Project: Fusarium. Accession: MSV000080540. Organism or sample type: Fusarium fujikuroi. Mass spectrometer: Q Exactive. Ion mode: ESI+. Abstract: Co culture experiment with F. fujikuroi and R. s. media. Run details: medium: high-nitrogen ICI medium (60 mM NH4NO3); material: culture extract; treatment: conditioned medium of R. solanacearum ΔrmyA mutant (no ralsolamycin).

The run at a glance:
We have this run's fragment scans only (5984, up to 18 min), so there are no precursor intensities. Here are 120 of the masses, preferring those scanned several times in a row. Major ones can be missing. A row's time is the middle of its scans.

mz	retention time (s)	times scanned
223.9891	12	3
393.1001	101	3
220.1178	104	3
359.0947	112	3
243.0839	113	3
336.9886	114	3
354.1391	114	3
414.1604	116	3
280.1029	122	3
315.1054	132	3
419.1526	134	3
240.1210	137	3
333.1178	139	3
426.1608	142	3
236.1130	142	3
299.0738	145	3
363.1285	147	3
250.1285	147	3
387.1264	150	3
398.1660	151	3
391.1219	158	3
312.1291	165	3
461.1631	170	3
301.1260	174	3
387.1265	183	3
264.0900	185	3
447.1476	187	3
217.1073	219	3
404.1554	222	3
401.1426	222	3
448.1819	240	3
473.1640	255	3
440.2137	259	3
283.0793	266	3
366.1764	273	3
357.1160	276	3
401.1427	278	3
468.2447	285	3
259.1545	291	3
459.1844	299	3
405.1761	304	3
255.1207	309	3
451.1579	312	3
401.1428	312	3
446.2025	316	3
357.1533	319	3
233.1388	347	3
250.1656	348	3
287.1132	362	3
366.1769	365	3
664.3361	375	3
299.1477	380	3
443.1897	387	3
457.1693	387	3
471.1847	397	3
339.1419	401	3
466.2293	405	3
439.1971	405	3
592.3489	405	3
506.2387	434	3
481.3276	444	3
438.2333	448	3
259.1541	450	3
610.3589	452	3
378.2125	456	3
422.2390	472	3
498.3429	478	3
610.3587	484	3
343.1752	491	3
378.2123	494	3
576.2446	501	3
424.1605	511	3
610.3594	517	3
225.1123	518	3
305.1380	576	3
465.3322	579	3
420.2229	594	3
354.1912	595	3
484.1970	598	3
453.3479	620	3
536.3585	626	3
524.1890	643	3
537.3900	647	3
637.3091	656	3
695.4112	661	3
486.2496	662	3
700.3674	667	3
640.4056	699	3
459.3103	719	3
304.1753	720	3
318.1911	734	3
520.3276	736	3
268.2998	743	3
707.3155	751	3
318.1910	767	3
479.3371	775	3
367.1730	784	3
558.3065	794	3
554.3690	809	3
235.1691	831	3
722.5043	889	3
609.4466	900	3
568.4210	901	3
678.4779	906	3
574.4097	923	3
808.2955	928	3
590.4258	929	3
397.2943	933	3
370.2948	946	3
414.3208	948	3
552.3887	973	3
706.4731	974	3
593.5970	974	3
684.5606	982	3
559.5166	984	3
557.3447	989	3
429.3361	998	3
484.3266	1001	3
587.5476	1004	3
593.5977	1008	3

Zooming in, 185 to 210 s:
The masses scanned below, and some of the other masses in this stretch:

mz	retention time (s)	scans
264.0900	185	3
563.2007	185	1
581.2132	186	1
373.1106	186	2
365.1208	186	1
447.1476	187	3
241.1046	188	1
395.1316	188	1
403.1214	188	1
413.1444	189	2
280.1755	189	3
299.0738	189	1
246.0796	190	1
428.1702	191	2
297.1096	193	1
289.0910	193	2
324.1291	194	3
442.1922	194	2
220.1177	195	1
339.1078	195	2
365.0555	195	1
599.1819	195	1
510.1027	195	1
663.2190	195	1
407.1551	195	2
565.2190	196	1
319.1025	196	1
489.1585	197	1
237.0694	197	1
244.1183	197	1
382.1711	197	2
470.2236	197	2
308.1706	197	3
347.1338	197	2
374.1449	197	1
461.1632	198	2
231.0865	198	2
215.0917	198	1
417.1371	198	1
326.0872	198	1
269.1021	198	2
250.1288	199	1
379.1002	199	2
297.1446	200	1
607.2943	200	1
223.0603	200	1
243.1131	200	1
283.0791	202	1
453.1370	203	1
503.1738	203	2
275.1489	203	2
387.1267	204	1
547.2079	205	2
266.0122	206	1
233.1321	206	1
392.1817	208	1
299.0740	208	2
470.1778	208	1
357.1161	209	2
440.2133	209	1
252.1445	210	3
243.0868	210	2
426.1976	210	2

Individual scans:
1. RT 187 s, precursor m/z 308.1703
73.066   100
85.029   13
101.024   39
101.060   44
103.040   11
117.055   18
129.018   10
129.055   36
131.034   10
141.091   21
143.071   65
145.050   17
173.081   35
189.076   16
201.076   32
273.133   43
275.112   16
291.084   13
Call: Likely formula C13H22O7 ([M+NH4]+, ion C13H26NO7+). A better scan would help confirm this. Confidence 0.71.
Annotated peaks:
73.066 C4H9O+
85.029 C4H5O2+
101.024 C4H5O3+
101.060 C5H9O2+
103.040 C4H7O3+
117.055 C5H9O3+
129.018 C5H5O4+
129.055 C6H9O3+
131.034 C5H7O4+
141.091 C8H13O2+
145.050 C6H9O4+
173.081 C8H13O4+
189.076 C8H13O5+
273.133 C13H21O6+ loss of H2O + NH3

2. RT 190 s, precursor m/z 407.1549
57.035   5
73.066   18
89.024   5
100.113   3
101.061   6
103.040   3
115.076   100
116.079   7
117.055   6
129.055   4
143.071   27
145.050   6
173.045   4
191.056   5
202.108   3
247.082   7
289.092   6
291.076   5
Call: Low-mass fragments fit 117.055 C5H9O3+, 101.061 C5H9O2+, 73.066 C4H9O+, 57.035 C3H5O+. Formula candidates: C18H23N4O7+ 0.16. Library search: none.

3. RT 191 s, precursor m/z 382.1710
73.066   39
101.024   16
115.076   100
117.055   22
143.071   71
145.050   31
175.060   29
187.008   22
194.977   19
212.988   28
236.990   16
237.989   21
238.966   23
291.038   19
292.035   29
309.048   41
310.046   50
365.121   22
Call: Likely formula C15H24O10 ([M+NH4]+, ion C15H28NO10+). A better scan would help confirm this. Confidence 0.73.
Annotated peaks:
73.066 C4H9O+
101.024 C4H5O3+
115.076 C6H11O2+
117.055 C5H9O3+
145.050 C6H9O4+
175.060 C7H11O5+

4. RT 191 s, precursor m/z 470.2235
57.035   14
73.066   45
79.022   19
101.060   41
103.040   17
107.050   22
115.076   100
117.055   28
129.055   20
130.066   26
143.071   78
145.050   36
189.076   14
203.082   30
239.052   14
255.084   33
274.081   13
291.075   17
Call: Low-mass fragments fit 130.066 C9H8N+, 117.055 C5H9O3+, 103.040 C4H7O3+, 101.060 C5H9O2+, 73.066 C4H9O+, 57.035 C3H5O+. No confident formula. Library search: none.

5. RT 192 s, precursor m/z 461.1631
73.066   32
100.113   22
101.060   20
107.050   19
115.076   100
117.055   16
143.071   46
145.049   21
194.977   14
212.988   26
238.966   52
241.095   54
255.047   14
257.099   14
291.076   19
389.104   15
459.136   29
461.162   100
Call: Low-mass fragments fit 117.055 C5H9O3+, 101.060 C5H9O2+, 100.113 C6H14N+, 73.066 C4H9O+. No confident formula. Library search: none.

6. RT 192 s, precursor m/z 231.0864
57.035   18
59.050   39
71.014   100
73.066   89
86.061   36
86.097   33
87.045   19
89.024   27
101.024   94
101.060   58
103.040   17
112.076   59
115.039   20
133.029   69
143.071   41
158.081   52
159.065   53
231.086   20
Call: Low-mass fragments fit 115.039 C5H7O3+, 103.040 C4H7O3+, 101.060 C5H9O2+, 101.024 C4H5O3+, 89.024 C3H5O3+, 87.045 C4H7O2+, 86.061 C4H8NO+, 73.066 C4H9O+, 71.014 C3H3O2+, 59.050 C3H7O+, 57.035 C3H5O+. No confident formula. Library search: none.

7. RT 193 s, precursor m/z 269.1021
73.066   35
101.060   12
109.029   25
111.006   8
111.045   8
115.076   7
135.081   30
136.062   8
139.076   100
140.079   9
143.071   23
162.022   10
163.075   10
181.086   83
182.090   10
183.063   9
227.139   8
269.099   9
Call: Likely formula C13H16O6 ([M+H]+, ion C13H17O6+). Confidence 0.85.
Annotated peaks:
73.066 C4H9O+
101.060 C5H9O2+
109.029 C6H5O2+
111.045 C6H7O2+
115.076 C6H11O2+
135.081 C9H11O+
139.076 C8H11O2+
163.075 C10H11O2+
181.086 C10H13O3+ loss of C3H4O3

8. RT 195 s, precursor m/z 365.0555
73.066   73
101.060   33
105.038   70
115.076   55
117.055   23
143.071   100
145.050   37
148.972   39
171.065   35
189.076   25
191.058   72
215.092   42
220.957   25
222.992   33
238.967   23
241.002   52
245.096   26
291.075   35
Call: Low-mass fragments fit 117.055 C5H9O3+, 73.066 C4H9O+. No confident formula. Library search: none.

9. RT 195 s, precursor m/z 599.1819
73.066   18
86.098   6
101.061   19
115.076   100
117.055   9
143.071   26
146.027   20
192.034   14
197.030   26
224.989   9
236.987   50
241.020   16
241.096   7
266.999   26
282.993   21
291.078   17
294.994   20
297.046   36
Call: Low-mass fragments fit 117.055 C5H9O3+, 101.061 C5H9O2+, 86.098 C5H12N+, 73.066 C4H9O+. No confident formula. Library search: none.

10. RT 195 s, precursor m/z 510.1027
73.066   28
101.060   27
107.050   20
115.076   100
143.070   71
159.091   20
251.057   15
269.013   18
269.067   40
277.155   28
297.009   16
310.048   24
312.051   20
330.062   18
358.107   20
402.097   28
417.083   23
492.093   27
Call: Losses from the precursor: H2O to 492.093. Low-mass fragments fit 101.060 C5H9O2+, 73.066 C4H9O+. No confident formula. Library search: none.

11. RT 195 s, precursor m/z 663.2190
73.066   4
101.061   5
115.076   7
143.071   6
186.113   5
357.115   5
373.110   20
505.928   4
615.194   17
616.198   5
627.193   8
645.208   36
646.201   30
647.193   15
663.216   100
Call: Low-mass fragments fit 101.061 C5H9O2+, 73.066 C4H9O+. No confident formula. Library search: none.

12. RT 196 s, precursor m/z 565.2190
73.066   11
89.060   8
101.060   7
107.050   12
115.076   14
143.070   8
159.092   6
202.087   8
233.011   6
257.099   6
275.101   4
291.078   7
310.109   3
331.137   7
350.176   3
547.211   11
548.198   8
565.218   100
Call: Losses from the precursor: H2O to 547.211. Low-mass fragments fit 159.092 C10H11N2+, 107.050 C7H7O+, 89.060 C4H9O2+, 73.066 C4H9O+. No confident formula. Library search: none.

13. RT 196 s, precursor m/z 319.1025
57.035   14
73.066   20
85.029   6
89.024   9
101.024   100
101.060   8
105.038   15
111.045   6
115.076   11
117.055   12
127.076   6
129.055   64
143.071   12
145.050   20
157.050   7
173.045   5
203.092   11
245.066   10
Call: Formula candidates: C13H19O9+ 0.85. Under C13H19O9+: fragments: 245.066 C10H13O7+, 203.092 C9H15O5+, 173.045 C7H9O5+, 157.050 C7H9O4+, 145.050 C6H9O4+, 129.055 C6H9O3+, 127.076 C7H11O2+, 117.055 C5H9O3+, 115.076 C6H11O2+, 111.045 C6H7O2+, 101.060 C5H9O2+, 101.024 C4H5O3+, 89.024 C3H5O3+, 85.029 C4H5O2+, 73.066 C4H9O+, 57.035 C3H5O+. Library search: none.

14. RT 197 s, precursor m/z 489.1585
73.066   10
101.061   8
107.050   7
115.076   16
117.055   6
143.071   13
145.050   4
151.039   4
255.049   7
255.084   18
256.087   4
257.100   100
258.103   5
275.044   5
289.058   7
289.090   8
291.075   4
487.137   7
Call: Low-mass fragments fit 117.055 C5H9O3+, 101.061 C5H9O2+, 73.066 C4H9O+. No confident formula. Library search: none.

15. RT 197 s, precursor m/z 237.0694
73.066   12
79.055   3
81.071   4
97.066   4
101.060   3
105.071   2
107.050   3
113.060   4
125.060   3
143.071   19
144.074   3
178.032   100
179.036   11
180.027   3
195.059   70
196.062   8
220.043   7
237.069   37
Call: Likely formula C11H12N2O2S ([M+H]+, ion C11H13N2O2S+). Confidence 0.82.
Annotated peaks:
73.066 C4H9O+
81.071 C6H9+
178.032 C9H8NOS+ loss of C2H5NO
195.059 C9H11N2OS+ loss of C2H2O
220.043 C11H10NO2S+ loss of NH3
237.069 precursor

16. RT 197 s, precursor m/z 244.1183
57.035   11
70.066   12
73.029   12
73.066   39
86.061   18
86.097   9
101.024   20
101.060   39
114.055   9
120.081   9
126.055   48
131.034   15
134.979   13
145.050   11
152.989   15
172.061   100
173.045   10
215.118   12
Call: Best ion formula, uncertain: C11H18NO5+. This ion alone may not settle the call. Confidence 0.74.
Annotated peaks:
57.035 C3H5O+
70.066 C4H8N+
73.029 C3H5O2+
73.066 C4H9O+
86.061 C4H8NO+
86.097 C5H12N+
101.024 C4H5O3+
101.060 C5H9O2+
114.055 C5H8NO2+
120.081 C8H10N+
126.055 C6H8NO2+
131.034 C5H7O4+
145.050 C6H9O4+ loss of C5H9NO
172.061 C7H10NO4+ loss of C4H8O
173.045 C7H9O5+ loss of C4H9N

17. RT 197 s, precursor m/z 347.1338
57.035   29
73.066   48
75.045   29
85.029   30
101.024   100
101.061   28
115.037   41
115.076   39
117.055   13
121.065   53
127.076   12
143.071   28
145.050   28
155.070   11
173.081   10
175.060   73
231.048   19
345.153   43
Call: Elutes with scan 3, and the two masses fit one molecule, C15H24O10, as [M+NH4]+ there and [M+H-H2O]+ here. That would make the ion C15H23O9+.
Annotated peaks:
57.035 C3H5O+
73.066 C4H9O+
75.045 C3H7O2+
85.029 C4H5O2+
101.024 C4H5O3+
101.061 C5H9O2+
115.076 C6H11O2+
117.055 C5H9O3+
121.065 C8H9O+
127.076 C7H11O2+
145.050 C6H9O4+
155.070 C8H11O3+
173.081 C8H13O4+
175.060 C7H11O5+

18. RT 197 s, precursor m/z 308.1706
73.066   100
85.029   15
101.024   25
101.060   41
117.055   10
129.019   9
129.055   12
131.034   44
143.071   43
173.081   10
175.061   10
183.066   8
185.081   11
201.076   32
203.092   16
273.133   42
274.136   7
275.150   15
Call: Best ion formula, uncertain: C13H26NO7+. A better scan would help confirm this. Confidence 0.74.
Annotated peaks:
73.066 C4H9O+
85.029 C4H5O2+
101.024 C4H5O3+
101.060 C5H9O2+
117.055 C5H9O3+
129.019 C5H5O4+
129.055 C6H9O3+
131.034 C5H7O4+
173.081 C8H13O4+
175.061 C7H11O5+
203.092 C9H15O5+
273.133 C13H21O6+ loss of H2O + NH3

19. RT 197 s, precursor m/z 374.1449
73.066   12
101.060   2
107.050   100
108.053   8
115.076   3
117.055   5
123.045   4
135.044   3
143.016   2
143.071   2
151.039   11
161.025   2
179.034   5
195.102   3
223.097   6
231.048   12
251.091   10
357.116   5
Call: Low-mass fragments fit 73.066 C4H9O+. Formula candidates: C13H26N3NaO6P+ 0.17. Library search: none.

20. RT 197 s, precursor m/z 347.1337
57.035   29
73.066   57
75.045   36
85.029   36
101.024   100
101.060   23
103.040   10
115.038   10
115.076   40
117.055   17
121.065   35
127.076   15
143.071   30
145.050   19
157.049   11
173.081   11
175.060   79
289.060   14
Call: Elutes with scan 3, and together they fit one molecule, C15H24O10, as [M+NH4]+ there and [M+H-H2O]+ here. The ion is then C15H23O9+.
Annotated peaks:
57.035 C3H5O+
73.066 C4H9O+
75.045 C3H7O2+
85.029 C4H5O2+
101.024 C4H5O3+
101.060 C5H9O2+
103.040 C4H7O3+
115.076 C6H11O2+
117.055 C5H9O3+
121.065 C8H9O+
127.076 C7H11O2+
145.050 C6H9O4+
157.049 C7H9O4+
173.081 C8H13O4+
175.060 C7H11O5+

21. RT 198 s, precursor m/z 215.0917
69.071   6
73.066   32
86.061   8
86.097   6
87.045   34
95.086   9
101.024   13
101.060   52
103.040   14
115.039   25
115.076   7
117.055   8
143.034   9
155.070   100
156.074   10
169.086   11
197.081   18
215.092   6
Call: Best ion formula, uncertain: C10H15O5+. Confidence 0.88.
Annotated peaks:
69.071 C5H9+
73.066 C4H9O+
87.045 C4H7O2+
95.086 C7H11+
101.024 C4H5O3+
101.060 C5H9O2+
103.040 C4H7O3+
115.039 C5H7O3+
115.076 C6H11O2+
117.055 C5H9O3+ loss of C5H6O2
143.034 C6H7O4+ loss of C4H8O
155.070 C8H11O3+ loss of C2H4O2
169.086 C9H13O3+ loss of CH2O2
197.081 C10H13O4+ loss of H2O
215.092 precursor

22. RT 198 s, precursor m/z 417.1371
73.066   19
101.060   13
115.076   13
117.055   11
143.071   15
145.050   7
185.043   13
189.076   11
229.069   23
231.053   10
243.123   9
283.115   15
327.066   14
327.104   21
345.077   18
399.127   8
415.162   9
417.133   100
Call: Losses from the precursor: H2O to 399.127. Low-mass fragments fit 117.055 C5H9O3+, 101.060 C5H9O2+, 73.066 C4H9O+. No confident formula. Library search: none.

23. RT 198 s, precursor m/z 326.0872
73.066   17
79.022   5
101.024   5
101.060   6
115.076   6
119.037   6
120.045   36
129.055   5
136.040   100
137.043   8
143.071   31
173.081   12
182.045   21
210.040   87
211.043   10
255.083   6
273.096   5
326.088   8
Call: Formula candidates: C14H16NO8+ 0.85. Under C14H16NO8+: assigned product ions: 210.040 C9H8NO5+, 182.045 C8H8NO4+, 173.081 C8H13O4+, 136.040 C7H6NO2+, 129.055 C6H9O3+, 120.045 C7H6NO+, 115.076 C6H11O2+, 101.060 C5H9O2+, 101.024 C4H5O3+, 73.066 C4H9O+. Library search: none.

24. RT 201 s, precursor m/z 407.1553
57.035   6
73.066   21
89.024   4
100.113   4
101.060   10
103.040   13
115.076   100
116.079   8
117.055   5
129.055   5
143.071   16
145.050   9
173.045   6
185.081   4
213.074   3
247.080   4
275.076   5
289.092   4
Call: Low-mass fragments fit 103.040 C4H7O3+, 101.060 C5H9O2+, 73.066 C4H9O+, 57.035 C3H5O+. Formula candidates: C18H23N4O7+ 0.12. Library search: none.

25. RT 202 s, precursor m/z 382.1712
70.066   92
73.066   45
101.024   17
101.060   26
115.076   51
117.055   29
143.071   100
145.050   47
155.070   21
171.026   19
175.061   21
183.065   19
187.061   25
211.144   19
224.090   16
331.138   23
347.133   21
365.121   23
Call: Best ion formula, uncertain: C15H28NO10+. A better scan would help confirm this. Confidence 0.61.
Annotated peaks:
73.066 C4H9O+
101.024 C4H5O3+
101.060 C5H9O2+
115.076 C6H11O2+
117.055 C5H9O3+
145.050 C6H9O4+
155.070 C8H11O3+
175.061 C7H11O5+
183.065 C9H11O4+
187.061 C8H11O5+
347.133 C15H23O9+ loss of H2O + NH3

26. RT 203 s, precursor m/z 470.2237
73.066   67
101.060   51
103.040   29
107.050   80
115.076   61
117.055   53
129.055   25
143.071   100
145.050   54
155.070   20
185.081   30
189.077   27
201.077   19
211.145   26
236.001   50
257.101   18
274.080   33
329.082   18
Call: Low-mass fragments fit 117.055 C5H9O3+, 107.050 C7H7O+, 103.040 C4H7O3+, 101.060 C5H9O2+, 73.066 C4H9O+. No confident formula. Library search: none.

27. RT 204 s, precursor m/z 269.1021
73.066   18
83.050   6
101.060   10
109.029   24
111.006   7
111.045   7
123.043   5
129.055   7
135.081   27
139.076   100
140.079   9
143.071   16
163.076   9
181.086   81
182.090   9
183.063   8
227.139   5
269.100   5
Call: Likely formula C13H16O6 ([M+H]+, ion C13H17O6+). Confidence 0.85.
Annotated peaks:
73.066 C4H9O+
83.050 C5H7O+
101.060 C5H9O2+
109.029 C6H5O2+
111.045 C6H7O2+
129.055 C6H9O3+
135.081 C9H11O+
139.076 C8H11O2+
163.076 C10H11O2+
181.086 C10H13O3+ loss of C3H4O3
269.100 precursor

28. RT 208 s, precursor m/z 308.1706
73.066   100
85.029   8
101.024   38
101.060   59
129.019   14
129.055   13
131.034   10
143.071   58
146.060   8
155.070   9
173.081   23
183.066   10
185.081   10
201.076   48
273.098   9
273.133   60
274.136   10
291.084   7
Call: Formula candidates: C13H26NO7+ 0.61. Top candidate: [M+NH4]+ of C13H22O7. Under C13H26NO7+: assigned product ions: 273.133 C13H21O6+, 173.081 C8H13O4+, 155.070 C8H11O3+, 131.034 C5H7O4+, 129.055 C6H9O3+, 129.019 C5H5O4+, 101.060 C5H9O2+, 101.024 C4H5O3+, 85.029 C4H5O2+, 73.066 C4H9O+. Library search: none.

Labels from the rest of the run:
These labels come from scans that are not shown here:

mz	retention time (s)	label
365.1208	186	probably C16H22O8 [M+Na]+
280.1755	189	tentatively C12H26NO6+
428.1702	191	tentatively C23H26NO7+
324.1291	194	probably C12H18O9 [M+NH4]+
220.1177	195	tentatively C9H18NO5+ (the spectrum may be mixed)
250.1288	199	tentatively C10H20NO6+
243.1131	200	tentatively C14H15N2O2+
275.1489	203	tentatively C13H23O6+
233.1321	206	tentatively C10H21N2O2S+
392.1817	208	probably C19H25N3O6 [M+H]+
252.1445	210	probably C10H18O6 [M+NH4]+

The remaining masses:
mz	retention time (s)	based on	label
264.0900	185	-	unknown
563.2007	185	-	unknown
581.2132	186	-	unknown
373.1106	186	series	likely an ethoxylated polymer, in a series 44.026 Da apart in neutral mass
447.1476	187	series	likely an ethoxylated polymer, in a series 44.026 Da apart in neutral mass
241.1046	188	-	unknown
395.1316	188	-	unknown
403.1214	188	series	likely an ethoxylated polymer, in a series 44.026 Da apart in neutral mass
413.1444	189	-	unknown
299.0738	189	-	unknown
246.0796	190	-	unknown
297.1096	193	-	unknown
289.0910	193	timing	probably [M+H-H2O]+ of the molecule that gives 324.1291 (C12H18O9)
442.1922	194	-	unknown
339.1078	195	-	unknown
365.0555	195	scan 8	unknown
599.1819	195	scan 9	unknown
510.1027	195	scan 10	unknown
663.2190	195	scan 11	unknown
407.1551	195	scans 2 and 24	unknown
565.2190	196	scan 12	unknown
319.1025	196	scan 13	unknown
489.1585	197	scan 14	unknown
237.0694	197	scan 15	probably C11H12N2O2S [M+H]+
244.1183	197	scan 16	tentatively C11H18NO5+
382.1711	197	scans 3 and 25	probably C15H24O10 [M+NH4]+
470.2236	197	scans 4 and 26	unknown
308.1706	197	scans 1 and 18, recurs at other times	probably C13H22O7 [M+NH4]+ (perhaps background, or a peak's tail)
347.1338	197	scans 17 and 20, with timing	probably [M+H-H2O]+ of the molecule that gives 382.1711 (C15H24O10)
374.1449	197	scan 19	unknown
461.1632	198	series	likely an ethoxylated polymer, in a series 44.026 Da apart in neutral mass
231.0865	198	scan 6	unknown
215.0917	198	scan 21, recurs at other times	tentatively C10H15O5+ (perhaps background, or a peak's tail)
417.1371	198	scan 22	unknown
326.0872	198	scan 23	unknown
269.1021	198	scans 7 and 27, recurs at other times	probably C13H16O6 [M+H]+ (perhaps background, or a peak's tail)
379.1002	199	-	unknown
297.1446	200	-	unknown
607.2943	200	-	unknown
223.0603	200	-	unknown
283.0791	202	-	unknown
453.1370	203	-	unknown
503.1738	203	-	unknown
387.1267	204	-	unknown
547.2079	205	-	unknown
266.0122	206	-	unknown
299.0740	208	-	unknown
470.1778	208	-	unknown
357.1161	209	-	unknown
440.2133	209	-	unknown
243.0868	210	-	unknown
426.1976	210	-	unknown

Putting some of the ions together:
- At 194 s, 2 masses probably come from one molecule, C12H18O9: 324.1291 [M+NH4]+ and 289.0910 [M+H-H2O]+.
- At 197 s, 2 masses probably come from one molecule, C15H24O10: 382.1711 [M+NH4]+ and 347.1338 [M+H-H2O]+.